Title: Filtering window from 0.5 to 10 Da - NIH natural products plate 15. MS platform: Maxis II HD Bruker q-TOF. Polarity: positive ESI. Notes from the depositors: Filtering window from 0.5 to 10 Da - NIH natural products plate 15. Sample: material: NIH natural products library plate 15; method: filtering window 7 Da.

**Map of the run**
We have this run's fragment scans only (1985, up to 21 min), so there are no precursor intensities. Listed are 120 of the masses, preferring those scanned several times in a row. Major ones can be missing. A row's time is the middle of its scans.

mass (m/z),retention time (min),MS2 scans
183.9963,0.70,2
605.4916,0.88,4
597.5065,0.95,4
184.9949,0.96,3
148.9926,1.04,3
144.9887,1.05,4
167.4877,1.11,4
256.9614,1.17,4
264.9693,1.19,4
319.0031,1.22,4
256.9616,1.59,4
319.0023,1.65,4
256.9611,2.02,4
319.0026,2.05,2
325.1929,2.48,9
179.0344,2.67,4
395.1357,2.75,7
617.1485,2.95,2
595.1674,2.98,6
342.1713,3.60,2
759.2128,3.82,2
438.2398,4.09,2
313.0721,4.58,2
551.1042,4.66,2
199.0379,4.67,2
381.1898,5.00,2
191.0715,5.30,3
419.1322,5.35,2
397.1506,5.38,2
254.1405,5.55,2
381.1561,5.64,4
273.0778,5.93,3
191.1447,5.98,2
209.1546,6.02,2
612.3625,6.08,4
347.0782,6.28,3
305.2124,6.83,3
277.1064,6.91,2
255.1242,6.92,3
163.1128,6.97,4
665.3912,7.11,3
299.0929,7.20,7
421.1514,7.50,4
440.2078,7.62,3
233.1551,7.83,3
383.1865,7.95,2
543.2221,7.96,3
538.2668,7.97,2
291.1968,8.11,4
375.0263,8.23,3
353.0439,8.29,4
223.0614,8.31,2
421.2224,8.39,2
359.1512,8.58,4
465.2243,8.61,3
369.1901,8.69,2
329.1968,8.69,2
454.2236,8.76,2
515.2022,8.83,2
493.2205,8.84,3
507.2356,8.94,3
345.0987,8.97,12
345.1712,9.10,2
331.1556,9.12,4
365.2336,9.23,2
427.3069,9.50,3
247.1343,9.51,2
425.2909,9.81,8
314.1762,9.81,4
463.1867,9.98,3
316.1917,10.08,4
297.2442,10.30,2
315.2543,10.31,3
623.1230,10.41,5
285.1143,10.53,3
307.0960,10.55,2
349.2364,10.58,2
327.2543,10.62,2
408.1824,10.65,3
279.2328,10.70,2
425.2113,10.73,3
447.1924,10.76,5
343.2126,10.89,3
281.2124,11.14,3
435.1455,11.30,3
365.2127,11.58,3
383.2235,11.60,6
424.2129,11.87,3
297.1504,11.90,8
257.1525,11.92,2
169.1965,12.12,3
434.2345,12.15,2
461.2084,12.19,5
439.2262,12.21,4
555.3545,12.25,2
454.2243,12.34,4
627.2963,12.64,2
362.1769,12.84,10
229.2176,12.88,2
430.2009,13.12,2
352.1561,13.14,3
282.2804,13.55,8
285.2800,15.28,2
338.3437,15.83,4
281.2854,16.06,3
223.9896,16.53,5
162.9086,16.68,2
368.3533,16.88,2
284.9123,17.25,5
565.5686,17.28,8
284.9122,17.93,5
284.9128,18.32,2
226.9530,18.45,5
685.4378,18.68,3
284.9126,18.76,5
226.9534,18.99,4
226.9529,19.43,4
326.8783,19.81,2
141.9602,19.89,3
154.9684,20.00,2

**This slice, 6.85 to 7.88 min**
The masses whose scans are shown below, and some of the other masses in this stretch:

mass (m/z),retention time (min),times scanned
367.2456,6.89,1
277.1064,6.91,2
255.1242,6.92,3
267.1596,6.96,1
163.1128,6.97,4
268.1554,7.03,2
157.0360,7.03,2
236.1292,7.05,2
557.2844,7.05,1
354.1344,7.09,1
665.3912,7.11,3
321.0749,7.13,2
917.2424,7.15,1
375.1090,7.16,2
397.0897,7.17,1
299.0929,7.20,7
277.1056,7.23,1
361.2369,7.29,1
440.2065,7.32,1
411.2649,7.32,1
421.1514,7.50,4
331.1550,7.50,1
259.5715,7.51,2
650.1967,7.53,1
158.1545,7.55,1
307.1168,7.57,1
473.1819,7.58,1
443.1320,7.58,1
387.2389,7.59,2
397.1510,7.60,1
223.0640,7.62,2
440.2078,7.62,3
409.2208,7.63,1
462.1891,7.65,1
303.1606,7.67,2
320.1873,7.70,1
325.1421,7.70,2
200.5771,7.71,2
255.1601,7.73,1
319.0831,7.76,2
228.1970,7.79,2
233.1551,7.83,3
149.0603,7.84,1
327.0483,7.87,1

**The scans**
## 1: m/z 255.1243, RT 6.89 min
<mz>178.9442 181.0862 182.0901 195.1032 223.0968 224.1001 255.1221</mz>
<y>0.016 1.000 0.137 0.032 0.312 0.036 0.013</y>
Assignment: Ion C13H19O5+, likely [M+H]+ of C13H18O5; structure open. Estimated probability 0.96.
Fragment ions: m/z 255.1221 C13H19O5+ (precursor) | m/z 223.0968 C12H15O4+ (CH4O lost) | m/z 181.0862 C10H13O3+ (C3H6O2 lost)

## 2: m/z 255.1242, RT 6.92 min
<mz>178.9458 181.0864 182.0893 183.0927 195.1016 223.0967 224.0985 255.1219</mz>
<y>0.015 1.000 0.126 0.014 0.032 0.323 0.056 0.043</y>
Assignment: Ion C13H19O5+, likely [M+H]+ of C13H18O5; structure open. Estimated probability 0.96.
Fragment ions: m/z 255.1219 C13H19O5+ (precursor) | m/z 223.0967 C12H15O4+ (CH4O lost) | m/z 181.0864 C10H13O3+ (C3H6O2 lost)

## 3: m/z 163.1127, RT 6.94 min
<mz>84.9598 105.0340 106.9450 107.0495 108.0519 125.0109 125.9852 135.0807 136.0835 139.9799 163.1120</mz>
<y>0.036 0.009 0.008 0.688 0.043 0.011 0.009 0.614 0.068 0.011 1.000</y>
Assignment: Ion formula C11H15O+; adduct and structure open. Estimated probability 1.00.
Chance of each structure for C11H16O2 [M+H-H2O]+: 1-(4-ethoxyphenyl)propan-1-ol, CCOc1ccc(C(O)CC)cc1: 0.18 | none of these: 0.82
Fragment ions: m/z 163.1120 C11H15O+ (precursor) | m/z 135.0807 C9H11O+ (C2H4 lost) | m/z 107.0495 C7H7O+ (C4H8 lost)

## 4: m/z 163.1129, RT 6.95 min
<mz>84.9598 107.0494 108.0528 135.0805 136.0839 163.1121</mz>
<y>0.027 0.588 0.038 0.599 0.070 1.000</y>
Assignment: Ion formula C11H15O+; adduct and structure open. Estimated probability 1.00.
Chance of each structure for C11H16O2 [M+H-H2O]+: 1-(4-ethoxyphenyl)propan-1-ol, CCOc1ccc(C(O)CC)cc1: 0.18 | none of these: 0.82
Fragment ions: m/z 163.1121 C11H15O+ (precursor) | m/z 135.0805 C9H11O+ (C2H4 lost) | m/z 107.0494 C7H7O+ (C4H8 lost)

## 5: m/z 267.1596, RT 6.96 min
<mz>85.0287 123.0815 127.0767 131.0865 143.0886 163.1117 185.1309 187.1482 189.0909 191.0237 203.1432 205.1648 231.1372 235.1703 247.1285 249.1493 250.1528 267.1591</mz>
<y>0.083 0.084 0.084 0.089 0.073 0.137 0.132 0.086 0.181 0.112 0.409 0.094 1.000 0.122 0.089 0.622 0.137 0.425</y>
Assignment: Ion formula C15H23O4+; adduct and structure open. Estimated probability 1.00.
Fragment ions: m/z 267.1591 C15H23O4+ (precursor) | m/z 249.1493 C15H21O3+ (H2O lost) | m/z 231.1372 C15H19O2+ (2 H2O lost) | m/z 203.1432 C14H19O+ (CH2O2 + H2O lost) | m/z 189.0909 C12H13O2+ | m/z 187.1482 C14H19+ (CH4O4 lost) | m/z 163.1117 C11H15O+ (C4H8O3 lost) | m/z 131.0865 C10H11+ (C5H12O4 lost) | m/z 127.0767 C7H11O2+ (C8H12O2 lost) | m/z 123.0815 C8H11O+ (C7H12O3 lost) | m/z 85.0287 C4H5O2+ (C11H18O2 lost)

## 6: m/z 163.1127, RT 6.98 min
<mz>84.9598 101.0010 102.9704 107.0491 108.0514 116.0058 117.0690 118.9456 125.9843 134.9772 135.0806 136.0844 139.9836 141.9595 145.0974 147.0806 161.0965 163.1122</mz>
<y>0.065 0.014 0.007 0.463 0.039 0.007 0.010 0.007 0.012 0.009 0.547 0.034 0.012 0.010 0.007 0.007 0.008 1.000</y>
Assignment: Ion formula C11H15O+; adduct and structure open. Estimated probability 0.99.
Fragment ions: m/z 163.1122 C11H15O+ (precursor) | m/z 135.0806 C9H11O+ (C2H4 lost) | m/z 107.0491 C7H7O+ (C4H8 lost)

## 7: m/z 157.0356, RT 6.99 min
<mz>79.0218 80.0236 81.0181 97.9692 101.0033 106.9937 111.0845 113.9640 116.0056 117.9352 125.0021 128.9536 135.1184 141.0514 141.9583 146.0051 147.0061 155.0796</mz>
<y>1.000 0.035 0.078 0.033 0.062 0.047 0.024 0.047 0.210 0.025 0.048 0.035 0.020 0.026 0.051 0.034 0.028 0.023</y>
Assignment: Ion formula C4H13O2S2+; adduct and structure open. This scan alone may not settle the call. Estimated probability 0.95.
Fragment ions: m/z 79.0218 C2H7OS+ (C2H6OS lost)

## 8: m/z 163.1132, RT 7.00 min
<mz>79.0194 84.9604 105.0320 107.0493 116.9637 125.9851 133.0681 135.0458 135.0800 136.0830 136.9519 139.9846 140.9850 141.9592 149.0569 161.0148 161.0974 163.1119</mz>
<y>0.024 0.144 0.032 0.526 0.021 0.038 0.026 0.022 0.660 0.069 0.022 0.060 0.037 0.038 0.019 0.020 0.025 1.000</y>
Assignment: Ion formula C11H15O+; adduct and structure open. Estimated probability 0.99.
Fragment ions: m/z 163.1119 C11H15O+ (precursor) | m/z 135.0800 C9H11O+ (C2H4 lost) | m/z 107.0493 C7H7O+ (C4H8 lost)

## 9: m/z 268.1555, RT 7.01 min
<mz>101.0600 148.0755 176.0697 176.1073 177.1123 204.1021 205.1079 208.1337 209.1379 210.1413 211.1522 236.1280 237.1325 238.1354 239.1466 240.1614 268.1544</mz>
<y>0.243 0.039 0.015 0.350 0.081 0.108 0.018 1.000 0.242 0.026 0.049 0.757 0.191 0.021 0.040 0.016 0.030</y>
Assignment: Ion C14H22NO4+, likely [M+H]+ of C14H21NO4; structure open. Estimated probability 0.98.
Fragment ions: m/z 268.1544 C14H22NO4+ (precursor) | m/z 236.1280 C13H18NO3+ (CH4O lost) | m/z 208.1337 C12H18NO2+ (C2H4O2 lost) | m/z 204.1021 C12H14NO2+ | m/z 176.1073 C11H14NO+ (C3H8O3 lost) | m/z 101.0600 C5H9O2+ (C9H13NO2 lost)

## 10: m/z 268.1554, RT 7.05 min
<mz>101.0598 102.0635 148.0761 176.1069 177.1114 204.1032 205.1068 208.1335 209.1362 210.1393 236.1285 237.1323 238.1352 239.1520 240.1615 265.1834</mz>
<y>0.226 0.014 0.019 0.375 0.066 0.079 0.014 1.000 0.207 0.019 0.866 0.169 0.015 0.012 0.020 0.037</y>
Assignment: Ion C14H22NO4+, likely [M+H]+ of C14H21NO4; structure open. Estimated probability 0.98.
Fragment ions: m/z 236.1285 C13H18NO3+ (CH4O lost) | m/z 208.1335 C12H18NO2+ (C2H4O2 lost) | m/z 204.1032 C12H14NO2+ | m/z 176.1069 C11H14NO+ (C3H8O3 lost) | m/z 101.0598 C5H9O2+ (C9H13NO2 lost)

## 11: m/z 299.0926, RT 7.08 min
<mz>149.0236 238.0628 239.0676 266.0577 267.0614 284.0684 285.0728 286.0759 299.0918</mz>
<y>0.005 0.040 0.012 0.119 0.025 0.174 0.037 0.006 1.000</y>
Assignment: [M+H]+, C17H14O5, c1(O)c(OC)c(OC)cc2oc(-c3ccccc3)cc(=O)c12, 5-hydroxy-6,7-dimethoxyflavone [level 2]. Compound class: Flavonoids.
Fragment ions: m/z 299.0918 C17H15O5+ (precursor) | m/z 284.0684 C16H12O5+• | m/z 266.0577 C16H10O4+• | m/z 238.0628 C15H10O3+•

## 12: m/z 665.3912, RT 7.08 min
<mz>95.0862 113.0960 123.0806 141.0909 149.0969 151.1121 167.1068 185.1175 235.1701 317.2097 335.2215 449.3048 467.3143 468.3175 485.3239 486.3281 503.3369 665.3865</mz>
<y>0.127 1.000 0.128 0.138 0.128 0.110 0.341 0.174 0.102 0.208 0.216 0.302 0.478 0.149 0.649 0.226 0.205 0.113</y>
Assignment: Ion C36H57O11+, likely [M+H]+ of C36H56O11; structure open. Estimated probability 0.84. Likely class: Steroids and steroid derivatives.
Fragment ions: m/z 665.3865 C36H57O11+ (precursor) | m/z 503.3369 C30H47O6+ (C6H10O5 lost) | m/z 467.3143 C30H43O4+ (C6H14O7 lost) | m/z 335.2215 C20H31O4+ | m/z 235.1701 C15H23O2+ | m/z 185.1175 C10H17O3+ | m/z 167.1068 C10H15O2+ | m/z 151.1121 C10H15O+ | m/z 149.0969 C10H13O+ | m/z 141.0909 C8H13O2+ | m/z 123.0806 C8H11O+ | m/z 113.0960 C7H13O+ | m/z 95.0862 C7H11+

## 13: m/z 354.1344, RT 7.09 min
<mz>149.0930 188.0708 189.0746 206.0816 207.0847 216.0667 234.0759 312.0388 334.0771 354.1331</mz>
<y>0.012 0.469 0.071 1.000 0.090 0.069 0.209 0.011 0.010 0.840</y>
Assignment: Ion formula C20H20NO5+; adduct and structure open. Estimated probability 1.00. Likely class: Isoquinolines and derivatives.
Fragment ions: m/z 354.1331 C20H20NO5+ (precursor) | m/z 234.0759 C12H12NO4+ (C8H8O lost) | m/z 216.0667 C12H10NO3+ (C8H10O2 lost) | m/z 206.0816 C11H12NO3+ (C9H8O2 lost) | m/z 188.0708 C11H10NO2+ (C9H10O3 lost)

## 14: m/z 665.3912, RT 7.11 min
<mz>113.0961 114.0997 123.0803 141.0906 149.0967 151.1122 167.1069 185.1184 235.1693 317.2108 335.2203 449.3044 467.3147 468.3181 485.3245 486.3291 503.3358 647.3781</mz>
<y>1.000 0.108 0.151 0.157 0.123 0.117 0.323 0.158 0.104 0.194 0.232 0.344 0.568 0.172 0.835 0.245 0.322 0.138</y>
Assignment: Ion formula C36H57O11+; adduct and structure open. Estimated probability 1.00. Likely class: Steroids and steroid derivatives.
Fragment ions: m/z 647.3781 C36H55O10+ (H2O lost) | m/z 503.3358 C30H47O6+ (C6H10O5 lost) | m/z 485.3245 C30H45O5+ (C6H12O6 lost) | m/z 467.3147 C30H43O4+ (C6H14O7 lost) | m/z 317.2108 C20H29O3+ | m/z 235.1693 C15H23O2+ | m/z 185.1184 C10H17O3+ | m/z 167.1069 C10H15O2+ | m/z 151.1122 C10H15O+ | m/z 149.0967 C10H13O+ | m/z 141.0906 C8H13O2+ | m/z 123.0803 C8H11O+ | m/z 113.0961 C7H13O+

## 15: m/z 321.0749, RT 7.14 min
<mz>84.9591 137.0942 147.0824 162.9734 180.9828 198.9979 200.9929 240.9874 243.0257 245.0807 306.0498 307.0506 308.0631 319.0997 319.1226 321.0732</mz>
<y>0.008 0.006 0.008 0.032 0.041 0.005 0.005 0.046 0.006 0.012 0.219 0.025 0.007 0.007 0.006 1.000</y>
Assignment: Appears at about the same time as scan 11, and together they fit one molecule, C17H14O5, as [M+H]+ there and [M+Na]+ here. So this ion is probably C17H14NaO5+.
Fragment ions: m/z 321.0732 C17H14NaO5+ (precursor) | m/z 306.0498 C16H11NaO5+•

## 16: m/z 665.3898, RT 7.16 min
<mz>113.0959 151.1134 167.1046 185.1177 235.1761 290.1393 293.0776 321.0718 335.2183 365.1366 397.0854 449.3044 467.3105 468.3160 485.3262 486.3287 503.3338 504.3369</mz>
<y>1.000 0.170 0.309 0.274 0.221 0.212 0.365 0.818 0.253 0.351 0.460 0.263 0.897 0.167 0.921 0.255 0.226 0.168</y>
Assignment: Best ion formula, uncertain: C36H57O11+. Much of the strong signal is not assigned to this ion.

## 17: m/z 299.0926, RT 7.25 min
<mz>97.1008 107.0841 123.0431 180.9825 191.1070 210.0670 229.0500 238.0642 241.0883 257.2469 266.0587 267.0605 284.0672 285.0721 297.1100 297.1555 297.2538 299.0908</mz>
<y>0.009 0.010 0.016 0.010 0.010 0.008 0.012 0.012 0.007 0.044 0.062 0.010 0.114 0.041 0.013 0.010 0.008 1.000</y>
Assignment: [M+H]+ of C17H14O5; probably 5-hydroxy-6,7-dimethoxyflavone, COc1cc2oc(-c3ccccc3)cc(=O)c2c(O)c1OC or a near isomer. Estimated probability 0.70.
Chance of each structure for C17H14O5 [M+H]+: 5-hydroxy-6,7-dimethoxyflavone, COc1cc2oc(-c3ccccc3)cc(=O)c2c(O)c1OC: 0.41 | 7-Hydroxy-5,6-Dimethoxyflavone, COc1c(O)cc2oc(-c3ccccc3)cc(=O)c2c1OC: 0.03 | none of these: 0.56
Fragment ions: m/z 299.0908 C17H15O5+ (precursor) | m/z 284.0672 C16H12O5+• | m/z 266.0587 C16H10O4+• | m/z 238.0642 C15H10O3+• | m/z 229.0500 C13H9O4+ (C4H6O lost)

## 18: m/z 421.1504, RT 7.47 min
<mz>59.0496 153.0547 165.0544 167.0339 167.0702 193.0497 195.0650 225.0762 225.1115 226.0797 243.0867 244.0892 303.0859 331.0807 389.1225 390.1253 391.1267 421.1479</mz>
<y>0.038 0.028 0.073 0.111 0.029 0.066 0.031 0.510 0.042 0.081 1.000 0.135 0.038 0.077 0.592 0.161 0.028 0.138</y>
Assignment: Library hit: methyl 3,5-dimethoxy-2-[5-methoxy-6-(2-methoxypropyl)-4-oxopyran-3-carbonyl]benzoate; C21H24O9; [M+H]+; COC(=O)c1cc(OC)cc(OC)c1C(=O)c1coc(CC(C)OC)c(OC)c1=O. Compound class: Organic oxygen compounds / Organooxygen compounds.
Fragment ions: m/z 421.1479 C21H25O9+ (precursor) | m/z 389.1225 C20H21O8+ (CH4O lost) | m/z 331.0807 C17H15O7+ (C4H10O2 lost) | m/z 303.0859 C16H15O6+ (C5H10O3 lost) | m/z 243.0867 C11H15O6+ (C10H10O3 lost) | m/z 225.0762 C11H13O5+ (C10H12O4 lost) | m/z 195.0650 C10H11O4+ | m/z 193.0497 C10H9O4+ | m/z 167.0702 C9H11O3+ | m/z 167.0339 C8H7O4+ | m/z 165.0544 C9H9O3+ | m/z 153.0547 C8H9O3+

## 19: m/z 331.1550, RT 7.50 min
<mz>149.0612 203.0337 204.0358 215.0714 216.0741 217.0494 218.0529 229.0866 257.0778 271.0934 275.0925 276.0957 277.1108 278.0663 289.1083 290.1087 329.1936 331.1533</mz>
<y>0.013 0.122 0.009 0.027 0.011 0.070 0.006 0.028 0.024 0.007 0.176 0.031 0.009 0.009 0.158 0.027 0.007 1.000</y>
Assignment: Ion C19H23O5+, likely [M+H]+ of C19H22O5; structure open. Estimated probability 0.98. Likely class: Coumarins and derivatives.
Fragment ions: m/z 331.1533 C19H23O5+ (precursor) | m/z 289.1083 C16H17O5+ (C3H6 lost) | m/z 275.0925 C15H15O5+ (C4H8 lost) | m/z 229.0866 C14H13O3+ (C5H10O2 lost) | m/z 217.0494 C12H9O4+ (C7H14O lost) | m/z 215.0714 C13H11O3+ (C6H12O2 lost) | m/z 203.0337 C11H7O4+ (C8H16O lost) | m/z 149.0612 C9H9O2+ (C10H14O3 lost)

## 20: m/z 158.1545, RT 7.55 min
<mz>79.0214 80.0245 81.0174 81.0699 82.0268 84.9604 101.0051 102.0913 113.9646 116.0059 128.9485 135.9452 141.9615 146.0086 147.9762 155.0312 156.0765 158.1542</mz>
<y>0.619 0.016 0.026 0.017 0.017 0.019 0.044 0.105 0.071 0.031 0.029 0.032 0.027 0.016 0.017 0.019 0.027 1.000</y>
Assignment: Ion C9H20NO+, likely [M+H]+ of C9H19NO; structure open.

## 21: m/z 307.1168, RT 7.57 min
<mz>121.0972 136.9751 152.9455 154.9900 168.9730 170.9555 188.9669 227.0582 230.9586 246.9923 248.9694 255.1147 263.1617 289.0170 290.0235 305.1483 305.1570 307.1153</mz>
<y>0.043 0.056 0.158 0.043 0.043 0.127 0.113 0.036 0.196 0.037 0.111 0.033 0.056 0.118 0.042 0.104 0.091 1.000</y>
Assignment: Fragments with one fitting formula: 121.0972 C4H13N2O2+. Formula: undetermined. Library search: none.

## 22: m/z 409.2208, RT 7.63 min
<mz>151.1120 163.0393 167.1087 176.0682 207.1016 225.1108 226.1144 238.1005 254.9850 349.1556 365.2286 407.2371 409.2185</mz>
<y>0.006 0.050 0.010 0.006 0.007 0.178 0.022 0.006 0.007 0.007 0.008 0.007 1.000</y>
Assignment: Ion C20H34NaO7+, likely [M+Na]+ of C20H34O7; structure open. Estimated probability 0.96. Likely class: Carboxylic acids and derivatives.
Chance of each structure for C20H34O7 [M+Na]+: CC(O)CC1CCC(C(C)C(=O)OC(C)CC2CCC(C(C)C(=O)O)O2)O1: 0.20 | none of these: 0.80
Fragment ions: m/z 409.2185 C20H34NaO7+ (precursor) | m/z 365.2286 C19H34NaO5+ (CO2 lost) | m/z 225.1108 C10H18NaO4+ (C10H16O3 lost) | m/z 207.1016 C12H15O3+ | m/z 163.0393 C9H7O3+

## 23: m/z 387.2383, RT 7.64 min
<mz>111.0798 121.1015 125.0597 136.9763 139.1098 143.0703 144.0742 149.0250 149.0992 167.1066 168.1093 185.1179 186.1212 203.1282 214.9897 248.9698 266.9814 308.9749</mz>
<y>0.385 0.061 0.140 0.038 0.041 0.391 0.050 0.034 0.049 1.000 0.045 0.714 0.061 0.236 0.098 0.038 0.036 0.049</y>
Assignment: Comes out with scan 22, and together they fit one molecule, C20H34O7, as [M+Na]+ there and [M+H]+ here. C20H34O7, [M+H]+: 2-[5-[2-[2-[5-(2-hydroxypropyl)oxolan-2-yl]propanoyloxy]propyl]oxolan-2-yl]propanoic acid or an isomer (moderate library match). C1CC(CC(C)OC(=O)C(C)C2CCC(CC(C)O)O2)OC1C(C)C(=O)O. Class: Organic acids and derivatives > Carboxylic acids and derivatives.
Fragment ions: m/z 203.1282 C10H19O4+ (C10H16O3 lost) | m/z 185.1179 C10H17O3+ | m/z 167.1066 C10H15O2+ | m/z 143.0703 C7H11O3+ | m/z 125.0597 C7H9O2+ | m/z 121.1015 C9H13+ | m/z 111.0798 C7H11O+

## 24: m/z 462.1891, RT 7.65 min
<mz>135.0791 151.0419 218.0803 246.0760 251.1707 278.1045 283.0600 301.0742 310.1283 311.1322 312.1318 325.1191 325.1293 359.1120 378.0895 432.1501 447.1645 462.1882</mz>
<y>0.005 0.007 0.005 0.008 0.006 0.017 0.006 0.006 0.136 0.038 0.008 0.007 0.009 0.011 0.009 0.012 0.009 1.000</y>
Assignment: Formula candidates: C22H28N3O8+ 0.36. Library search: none.

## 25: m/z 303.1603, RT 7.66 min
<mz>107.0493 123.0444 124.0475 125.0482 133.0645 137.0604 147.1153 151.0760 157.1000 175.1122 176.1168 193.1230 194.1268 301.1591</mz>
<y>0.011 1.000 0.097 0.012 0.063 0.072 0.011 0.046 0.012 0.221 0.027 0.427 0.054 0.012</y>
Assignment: Nordihydroguaiaretic acid, C18H22O4, [M+H]+, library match (level 2). SMILES CC(Cc1ccc(O)c(O)c1)C(C)Cc1ccc(O)c(O)c1. (Dibenzylbutane lignans).
Fragment ions: m/z 193.1230 C12H17O2+ (piece *CC(C)C(C)Cc1ccc(O)c(O)c1) | m/z 175.1122 C12H15O+ (C6H8O3 lost) | m/z 151.0760 C9H11O2+ (piece *C(C)Cc1ccc(O)c(O)c1) | m/z 137.0604 C8H9O2+ (C10H14O2 lost) | m/z 133.0645 C9H9O+ (C9H14O3 lost) | m/z 123.0444 C7H7O2+ (piece *Cc1ccc(O)c(O)c1) | m/z 107.0493 C7H7O+ hydroxybenzyl

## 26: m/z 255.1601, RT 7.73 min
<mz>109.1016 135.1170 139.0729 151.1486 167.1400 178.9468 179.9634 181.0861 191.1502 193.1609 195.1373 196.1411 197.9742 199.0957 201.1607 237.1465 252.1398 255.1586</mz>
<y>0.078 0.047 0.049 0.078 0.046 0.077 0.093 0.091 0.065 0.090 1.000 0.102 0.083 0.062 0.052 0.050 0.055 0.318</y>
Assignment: Ion C14H23O4+, likely [M+H]+ of C14H22O4; structure open. Estimated probability 0.77.
Fragment ions: m/z 255.1586 C14H23O4+ (precursor) | m/z 195.1373 C12H19O2+ (C2H4O2 lost) | m/z 181.0861 C10H13O3+ (C4H10O lost) | m/z 151.1486 C11H19+ (C3H4O4 lost) | m/z 135.1170 C10H15+ (C4H8O4 lost) | m/z 109.1016 C8H13+ (C6H10O4 lost)

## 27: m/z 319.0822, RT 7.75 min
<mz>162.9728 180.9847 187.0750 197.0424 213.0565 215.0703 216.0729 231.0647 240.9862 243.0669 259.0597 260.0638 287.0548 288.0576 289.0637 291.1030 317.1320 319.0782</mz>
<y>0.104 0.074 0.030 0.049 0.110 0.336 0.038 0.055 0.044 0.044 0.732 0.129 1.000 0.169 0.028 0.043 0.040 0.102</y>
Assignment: Ion C16H15O7+, likely [M+H]+ of C16H14O7; structure open. Estimated probability 0.94.
Chance of each structure for C16H14O7 [M+H]+: COC(=O)C1c2c(oc3cc(CO)cc(O)c3c2=O)C=CC1O: 0.09 | Mycochromone, C=Cc1oc2cccc(O)c2c(=O)c1C(C(=O)OC)C(=O)OC: 0.03 | none of these: 0.88
Fragment ions: m/z 287.0548 C15H11O6+ (CH4O lost) | m/z 259.0597 C14H11O5+ (C2H4O2 lost) | m/z 243.0669 C14H11O4+ (C2H4O3 lost) | m/z 231.0647 C13H11O4+ (C3H4O3 lost) | m/z 215.0703 C13H11O3+ (C3H4O4 lost) | m/z 213.0565 C13H9O3+ (C3H6O4 lost)

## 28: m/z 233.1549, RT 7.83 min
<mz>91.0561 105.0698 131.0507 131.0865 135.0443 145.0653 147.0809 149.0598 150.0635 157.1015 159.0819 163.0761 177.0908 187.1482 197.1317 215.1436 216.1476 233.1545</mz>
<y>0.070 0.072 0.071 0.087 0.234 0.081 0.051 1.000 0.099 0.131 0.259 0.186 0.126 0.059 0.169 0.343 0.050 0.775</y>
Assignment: Ion formula C15H21O2+; adduct and structure open. Estimated probability 1.00.
Fragment ions: m/z 233.1545 C15H21O2+ (precursor) | m/z 215.1436 C15H19O+ (H2O lost) | m/z 197.1317 C15H17+ (2 H2O lost) | m/z 187.1482 C14H19+ (CH2O2 lost) | m/z 177.0908 C11H13O2+ (C4H8 lost) | m/z 163.0761 C10H11O2+ (C5H10 lost) | m/z 159.0819 C11H11O+ (C4H10O lost) | m/z 157.1015 C12H13+ (C3H8O2 lost) | m/z 149.0598 C9H9O2+ (C6H12 lost) | m/z 147.0809 C10H11O+ (C5H10O lost) | m/z 145.0653 C10H9O+ (C5H12O lost) | m/z 135.0443 C8H7O2+ (C7H14 lost) | m/z 131.0865 C10H11+ (C5H10O2 lost) | m/z 105.0698 C8H9+ (C7H12O2 lost)

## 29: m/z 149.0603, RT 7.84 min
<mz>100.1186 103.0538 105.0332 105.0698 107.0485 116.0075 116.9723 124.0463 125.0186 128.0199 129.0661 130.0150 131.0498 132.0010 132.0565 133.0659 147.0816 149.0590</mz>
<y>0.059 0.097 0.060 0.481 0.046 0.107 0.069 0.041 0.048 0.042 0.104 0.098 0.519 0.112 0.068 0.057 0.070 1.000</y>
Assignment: Ion C9H9O2+, likely [M+H]+ of C9H8O2; structure open. Estimated probability 0.90.
Fragment ions: m/z 149.0590 C9H9O2+ (precursor) | m/z 132.0565 C9H8O+• | m/z 131.0498 C9H7O+ (H2O lost) | m/z 107.0485 C7H7O+ (C2H2O lost) | m/z 105.0698 C8H9+ (CO2 lost) | m/z 105.0332 C7H5O+ (C2H4O lost) | m/z 103.0538 C8H7+ (CH2O2 lost)

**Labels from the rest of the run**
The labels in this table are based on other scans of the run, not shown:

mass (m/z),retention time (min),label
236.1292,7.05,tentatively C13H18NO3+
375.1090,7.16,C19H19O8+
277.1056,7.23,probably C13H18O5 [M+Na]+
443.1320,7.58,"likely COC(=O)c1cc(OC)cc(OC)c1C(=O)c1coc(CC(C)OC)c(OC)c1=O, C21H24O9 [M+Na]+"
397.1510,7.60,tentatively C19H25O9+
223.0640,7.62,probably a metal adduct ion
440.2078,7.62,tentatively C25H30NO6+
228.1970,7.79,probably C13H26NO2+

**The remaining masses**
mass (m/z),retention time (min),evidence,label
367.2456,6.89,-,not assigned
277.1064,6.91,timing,probably [M+Na]+ of the molecule that gives 255.1242 (C13H18O5)
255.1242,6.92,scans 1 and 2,probably C13H18O5 [M+H]+
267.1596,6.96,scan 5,C15H23O4+
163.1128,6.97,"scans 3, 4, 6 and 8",C11H15O+
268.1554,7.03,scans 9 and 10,probably C14H21NO4 [M+H]+
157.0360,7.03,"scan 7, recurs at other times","probably C4H13O2S2+ (perhaps background, or a peak's tail)"
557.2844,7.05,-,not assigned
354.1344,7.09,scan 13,C20H20NO5+
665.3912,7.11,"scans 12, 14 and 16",probably C36H56O11 [M+H]+
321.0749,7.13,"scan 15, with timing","probably [M+Na]+ of the molecule that gives 299.0929 (putatively 5-hydroxy-6,7-dimethoxyflavone)"
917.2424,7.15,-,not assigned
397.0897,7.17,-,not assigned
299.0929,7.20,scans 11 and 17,"putatively 5-hydroxy-6,7-dimethoxyflavone, C17H14O5 [M+H]+"
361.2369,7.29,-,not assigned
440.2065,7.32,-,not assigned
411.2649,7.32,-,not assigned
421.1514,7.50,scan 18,"putatively methyl 3,5-dimethoxy-2-[5-methoxy-6-(2-methoxypropyl)-4-oxopyran-3-carbonyl]benzoate, C21H24O9 [M+H]+"
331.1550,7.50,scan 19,probably C19H22O5 [M+H]+
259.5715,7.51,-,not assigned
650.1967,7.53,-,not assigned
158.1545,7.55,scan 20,probably C9H19NO [M+H]+
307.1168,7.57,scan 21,not assigned
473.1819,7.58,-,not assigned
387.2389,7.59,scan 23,"tentatively 2-[5-[2-[2-[5-(2-hydroxypropyl)oxolan-2-yl]propanoyloxy]propyl]oxolan-2-yl]propanoic acid or an isomer, C20H34O7 [M+H]+"
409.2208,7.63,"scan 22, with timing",probably [M+Na]+ of the molecule that gives 387.2389 (C20H34O7)
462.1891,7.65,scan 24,not assigned
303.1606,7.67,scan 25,"putatively Nordihydroguaiaretic acid, C18H22O4 [M+H]+"
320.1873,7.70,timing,probably [M+NH4]+ of the molecule that gives 303.1606 (putatively Nordihydroguaiaretic acid)
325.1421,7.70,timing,probably [M+Na]+ of the molecule that gives 303.1606 (putatively Nordihydroguaiaretic acid)
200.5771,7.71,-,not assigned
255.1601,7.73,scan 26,probably C14H22O4 [M+H]+
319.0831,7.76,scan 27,probably C16H14O7 [M+H]+
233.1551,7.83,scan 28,C15H21O2+
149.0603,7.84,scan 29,probably C9H8O2 [M+H]+
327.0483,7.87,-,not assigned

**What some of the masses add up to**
- At 6.92 min, 2 masses probably come from one molecule, C13H18O5: 255.1242 [M+H]+ and 277.1064 [M+Na]+.
- At 7.20 min, 2 masses probably come from one molecule, putatively 5-hydroxy-6,7-dimethoxyflavone (C17H14O5): 299.0929 [M+H]+ and 321.0749 [M+Na]+.
- At 7.59 min, 2 masses probably come from one molecule, tentatively 2-[5-[2-[2-[5-(2-hydroxypropyl)oxolan-2-yl]propanoyloxy]propyl]oxolan-2-yl]propanoic acid or an isomer (C20H34O7): 387.2389 [M+H]+ and 409.2208 [M+Na]+.
- At 7.67 min, 3 masses probably come from one molecule, putatively Nordihydroguaiaretic acid (C18H22O4): 303.1606 [M+H]+, 325.1421 [M+Na]+ and 320.1873 [M+NH4]+.